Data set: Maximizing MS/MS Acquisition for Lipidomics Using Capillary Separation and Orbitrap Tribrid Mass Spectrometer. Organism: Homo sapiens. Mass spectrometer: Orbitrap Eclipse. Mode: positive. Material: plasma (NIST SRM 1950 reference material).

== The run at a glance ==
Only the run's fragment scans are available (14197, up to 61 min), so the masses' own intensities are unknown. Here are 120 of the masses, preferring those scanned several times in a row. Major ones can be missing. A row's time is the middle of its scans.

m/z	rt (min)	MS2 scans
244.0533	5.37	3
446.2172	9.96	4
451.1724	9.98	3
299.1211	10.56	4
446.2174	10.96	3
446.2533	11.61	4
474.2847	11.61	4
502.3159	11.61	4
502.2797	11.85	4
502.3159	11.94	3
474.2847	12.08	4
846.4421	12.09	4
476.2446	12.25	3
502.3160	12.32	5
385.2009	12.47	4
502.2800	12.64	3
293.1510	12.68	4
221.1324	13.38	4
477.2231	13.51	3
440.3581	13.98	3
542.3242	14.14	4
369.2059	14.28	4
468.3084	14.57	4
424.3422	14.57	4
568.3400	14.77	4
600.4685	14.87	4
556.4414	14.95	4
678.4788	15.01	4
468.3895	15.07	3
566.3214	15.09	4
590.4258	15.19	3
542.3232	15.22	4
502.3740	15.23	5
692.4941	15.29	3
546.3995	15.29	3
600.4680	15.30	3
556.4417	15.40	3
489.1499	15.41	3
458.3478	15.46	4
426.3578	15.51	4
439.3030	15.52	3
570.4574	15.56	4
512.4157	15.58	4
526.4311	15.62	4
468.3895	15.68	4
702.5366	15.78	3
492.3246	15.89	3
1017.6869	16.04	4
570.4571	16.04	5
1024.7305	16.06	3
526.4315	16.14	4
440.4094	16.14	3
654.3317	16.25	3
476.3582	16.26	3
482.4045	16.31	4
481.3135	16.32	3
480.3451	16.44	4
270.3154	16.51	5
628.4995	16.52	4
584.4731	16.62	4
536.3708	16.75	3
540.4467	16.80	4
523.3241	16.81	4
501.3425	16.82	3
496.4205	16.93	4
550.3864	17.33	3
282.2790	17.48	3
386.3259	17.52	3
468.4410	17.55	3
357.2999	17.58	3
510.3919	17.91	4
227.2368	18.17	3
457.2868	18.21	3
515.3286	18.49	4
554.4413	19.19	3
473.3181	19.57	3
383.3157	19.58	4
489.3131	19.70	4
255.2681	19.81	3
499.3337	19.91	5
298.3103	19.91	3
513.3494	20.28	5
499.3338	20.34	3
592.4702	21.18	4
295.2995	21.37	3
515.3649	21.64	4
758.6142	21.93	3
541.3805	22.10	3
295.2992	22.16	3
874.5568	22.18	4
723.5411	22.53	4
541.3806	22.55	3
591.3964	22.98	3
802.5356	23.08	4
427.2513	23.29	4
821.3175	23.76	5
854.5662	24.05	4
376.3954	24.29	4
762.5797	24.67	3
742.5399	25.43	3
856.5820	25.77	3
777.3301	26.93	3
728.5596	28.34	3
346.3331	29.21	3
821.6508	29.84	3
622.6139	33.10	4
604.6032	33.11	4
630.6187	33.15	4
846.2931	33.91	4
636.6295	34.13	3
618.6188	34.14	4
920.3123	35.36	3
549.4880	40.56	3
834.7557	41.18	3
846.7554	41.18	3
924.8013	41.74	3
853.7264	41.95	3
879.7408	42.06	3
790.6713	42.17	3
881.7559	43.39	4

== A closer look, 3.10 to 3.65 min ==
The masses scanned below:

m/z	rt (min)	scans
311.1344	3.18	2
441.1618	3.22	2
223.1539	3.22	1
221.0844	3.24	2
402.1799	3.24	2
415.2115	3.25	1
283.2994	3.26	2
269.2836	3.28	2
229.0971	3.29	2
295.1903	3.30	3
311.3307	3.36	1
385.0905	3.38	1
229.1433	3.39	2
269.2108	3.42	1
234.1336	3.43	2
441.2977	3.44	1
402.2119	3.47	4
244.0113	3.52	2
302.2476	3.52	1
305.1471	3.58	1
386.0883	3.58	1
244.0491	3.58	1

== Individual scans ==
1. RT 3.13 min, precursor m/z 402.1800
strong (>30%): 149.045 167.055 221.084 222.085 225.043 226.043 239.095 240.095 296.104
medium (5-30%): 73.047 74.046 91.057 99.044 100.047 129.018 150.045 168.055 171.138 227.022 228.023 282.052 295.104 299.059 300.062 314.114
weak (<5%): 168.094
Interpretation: By mass alone: 168.055 C10H6N3+, 129.018 C5H5O4+, 99.044 C5H7O2+. No confident formula. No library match.

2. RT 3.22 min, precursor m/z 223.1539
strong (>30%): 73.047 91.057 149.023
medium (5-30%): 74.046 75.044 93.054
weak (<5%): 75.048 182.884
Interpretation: C10H23O5+; most likely C10H22O5 as [M+H]+. No structure assigned. Some main peaks are unassigned, so the spectrum may be mixed.

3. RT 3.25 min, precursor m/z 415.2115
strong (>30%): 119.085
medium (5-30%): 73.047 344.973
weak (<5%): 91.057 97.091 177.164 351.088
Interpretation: Tentative composition C24H31O6+. Confidence 0.84.
Fragment ions: 119.085 C9H11+

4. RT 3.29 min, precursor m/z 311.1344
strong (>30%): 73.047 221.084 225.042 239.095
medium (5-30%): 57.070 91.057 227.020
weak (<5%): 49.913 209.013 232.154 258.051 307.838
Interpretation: Likely siloxane background ion. Confidence 0.95.

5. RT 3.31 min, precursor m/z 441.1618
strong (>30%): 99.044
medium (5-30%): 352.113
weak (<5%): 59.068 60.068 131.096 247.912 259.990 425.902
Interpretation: By mass alone: 99.044 C5H7O2+. Formula candidates: C18H25N4O9+ 0.21. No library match.

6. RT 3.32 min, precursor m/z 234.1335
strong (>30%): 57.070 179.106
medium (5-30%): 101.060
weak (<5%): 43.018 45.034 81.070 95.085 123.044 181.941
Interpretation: Tentative composition C10H20NO5+. This scan alone may not settle the call. Confidence 0.80.
Fragment ions: 43.018 C2H3O+; 57.070 C4H9+; 101.060 C5H9O2+; 123.044 C7H7O2+

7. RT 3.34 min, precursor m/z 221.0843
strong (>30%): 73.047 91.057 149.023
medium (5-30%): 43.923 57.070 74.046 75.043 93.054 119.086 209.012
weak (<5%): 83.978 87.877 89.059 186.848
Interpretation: By mass alone: 93.054 C3H9O3+, 75.043 C3H7O2+, 57.070 C4H9+. No confident formula. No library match.

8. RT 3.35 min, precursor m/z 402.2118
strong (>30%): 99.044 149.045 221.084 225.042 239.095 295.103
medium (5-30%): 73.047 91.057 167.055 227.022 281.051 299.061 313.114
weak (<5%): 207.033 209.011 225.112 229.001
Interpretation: Likely siloxane background ion. Confidence 0.95.

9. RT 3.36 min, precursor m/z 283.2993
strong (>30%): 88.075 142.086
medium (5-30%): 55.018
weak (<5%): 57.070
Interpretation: By mass alone: 55.018 C3H3O+. No confident formula. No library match.

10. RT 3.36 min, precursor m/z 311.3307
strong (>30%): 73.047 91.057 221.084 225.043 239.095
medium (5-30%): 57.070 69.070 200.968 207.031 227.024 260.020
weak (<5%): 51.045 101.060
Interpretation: Likely siloxane background ion. Confidence 0.95.

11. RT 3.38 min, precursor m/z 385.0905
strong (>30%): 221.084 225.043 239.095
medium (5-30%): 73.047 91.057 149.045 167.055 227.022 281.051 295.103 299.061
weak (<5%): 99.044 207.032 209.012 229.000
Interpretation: Likely siloxane background ion. Confidence 0.95.

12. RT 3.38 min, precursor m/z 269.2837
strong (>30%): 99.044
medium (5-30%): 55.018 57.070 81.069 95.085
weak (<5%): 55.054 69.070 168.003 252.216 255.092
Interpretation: Tentative composition C18H37O+. Some main peaks are unassigned, so the spectrum may be mixed.

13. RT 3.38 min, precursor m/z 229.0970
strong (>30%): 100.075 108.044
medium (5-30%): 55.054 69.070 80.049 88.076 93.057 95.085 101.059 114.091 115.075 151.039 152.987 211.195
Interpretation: Tentative composition C13H13N2O2+. This scan alone may not settle the call. Confidence 0.77.
Fragment ions: 55.054 C4H7+; 69.070 C5H9+; 80.049 C5H6N+; 101.059 C5H9O2+; 108.044 C6H6NO+

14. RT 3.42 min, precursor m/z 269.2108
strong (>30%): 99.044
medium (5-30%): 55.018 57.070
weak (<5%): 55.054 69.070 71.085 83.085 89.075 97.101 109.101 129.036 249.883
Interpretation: Ion formula C16H29O3+; adduct and structure open. Confidence 0.99.
Fragment ions: 55.018 C3H3O+; 57.070 C4H9+; 99.044 C5H7O2+

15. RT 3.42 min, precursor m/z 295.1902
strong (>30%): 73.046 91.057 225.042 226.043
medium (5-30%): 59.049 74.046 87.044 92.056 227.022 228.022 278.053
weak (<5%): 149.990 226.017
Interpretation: Reads as magnesium adduct ion (MgC11H31N2O3S+). Confidence 0.68.

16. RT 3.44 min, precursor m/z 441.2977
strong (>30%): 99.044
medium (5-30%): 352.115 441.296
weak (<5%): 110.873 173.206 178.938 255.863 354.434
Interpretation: [M+Na]+ of C26H42O4; best candidate, uncertain: Maxacalcitol, C=C1C(=CC=C2CCCC3(C)C2CCC3C(C)OCCC(C)(C)O)CC(O)CC1O. Confidence 0.64.
Chance of each structure for C26H42O4 [M+Na]+: Maxacalcitol, C=C1C(=CC=C2CCCC3(C)C2CCC3C(C)OCCC(C)(C)O)CC(O)CC1O 0.64; not listed 0.36
Fragment ions: 99.044 C5H7O2+; 441.296 precursor

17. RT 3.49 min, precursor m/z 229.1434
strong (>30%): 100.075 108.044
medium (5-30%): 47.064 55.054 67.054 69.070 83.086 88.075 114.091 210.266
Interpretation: Tentative composition C12H21O4+. Another ion of the same compound would help confirm this. Some main peaks are unassigned, so the spectrum may be mixed.

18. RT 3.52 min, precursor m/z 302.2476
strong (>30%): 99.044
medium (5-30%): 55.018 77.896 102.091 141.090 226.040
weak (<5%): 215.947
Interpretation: By mass alone: 102.091 C5H12NO+, 99.044 C5H7O2+, 55.018 C3H3O+. No confident formula. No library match.

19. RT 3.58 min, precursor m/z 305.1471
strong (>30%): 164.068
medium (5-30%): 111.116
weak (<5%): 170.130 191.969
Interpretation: Tentative composition C14H22N2NaO4+. Confidence 0.81.
Fragment ions: 111.116 C8H15+; 164.068 C7H11NNaO2+

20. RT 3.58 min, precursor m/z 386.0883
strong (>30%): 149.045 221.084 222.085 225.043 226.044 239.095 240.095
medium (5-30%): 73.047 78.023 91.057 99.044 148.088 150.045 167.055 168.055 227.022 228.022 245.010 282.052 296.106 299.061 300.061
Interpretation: By mass alone: 168.055 C10H6N3+, 99.044 C5H7O2+. No confident formula. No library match.

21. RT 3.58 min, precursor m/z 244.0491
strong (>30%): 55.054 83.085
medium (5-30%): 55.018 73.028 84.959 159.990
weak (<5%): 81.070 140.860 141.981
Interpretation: By mass alone: 83.085 C6H11+, 73.028 C3H5O2+, 55.054 C4H7+, 55.018 C3H3O+. Formula candidates: C6H14NO7S+ 0.08. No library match.

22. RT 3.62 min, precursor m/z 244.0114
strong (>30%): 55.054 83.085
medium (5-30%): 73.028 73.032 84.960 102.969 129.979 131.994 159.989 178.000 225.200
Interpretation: By mass alone: 73.028 C3H5O2+. No confident formula. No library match.

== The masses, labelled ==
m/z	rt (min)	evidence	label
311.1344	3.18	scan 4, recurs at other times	probably a siloxane background ion (perhaps background, or a peak's tail)
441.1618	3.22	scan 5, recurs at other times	unlabelled (perhaps background, or a peak's tail)
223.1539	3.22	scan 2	probably C10H22O5 [M+H]+ (the spectrum may be mixed)
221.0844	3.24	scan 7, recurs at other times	unlabelled (perhaps background, or a peak's tail)
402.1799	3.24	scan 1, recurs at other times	unlabelled (perhaps background, or a peak's tail)
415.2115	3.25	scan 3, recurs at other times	tentatively C24H31O6+ (perhaps background, or a peak's tail)
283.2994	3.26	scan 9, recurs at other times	unlabelled (perhaps background, or a peak's tail)
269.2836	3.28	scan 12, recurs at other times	tentatively C18H37O+ (the spectrum may be mixed) (perhaps background, or a peak's tail)
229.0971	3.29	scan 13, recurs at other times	tentatively C13H13N2O2+ (perhaps background, or a peak's tail)
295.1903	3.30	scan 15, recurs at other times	probably a magnesium adduct ion (perhaps background, or a peak's tail)
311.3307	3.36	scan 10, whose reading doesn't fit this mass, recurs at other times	unlabelled (perhaps background, or a peak's tail)
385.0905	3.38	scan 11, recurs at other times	probably a siloxane background ion (perhaps background, or a peak's tail)
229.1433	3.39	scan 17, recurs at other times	tentatively C12H21O4+ (the spectrum may be mixed) (perhaps background, or a peak's tail)
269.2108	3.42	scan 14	C16H29O3+
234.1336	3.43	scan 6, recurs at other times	tentatively C10H20NO5+ (perhaps background, or a peak's tail)
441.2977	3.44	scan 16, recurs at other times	tentatively Maxacalcitol, C26H42O4 [M+Na]+ (perhaps background, or a peak's tail)
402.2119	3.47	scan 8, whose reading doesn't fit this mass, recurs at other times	unlabelled (perhaps background, or a peak's tail)
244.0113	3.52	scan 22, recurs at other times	unlabelled (perhaps background, or a peak's tail)
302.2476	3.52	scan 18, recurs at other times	unlabelled (perhaps background, or a peak's tail)
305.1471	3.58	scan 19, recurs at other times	tentatively C14H22N2NaO4+ (perhaps background, or a peak's tail)
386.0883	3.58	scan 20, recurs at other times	unlabelled (perhaps background, or a peak's tail)
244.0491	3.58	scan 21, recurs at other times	unlabelled (perhaps background, or a peak's tail)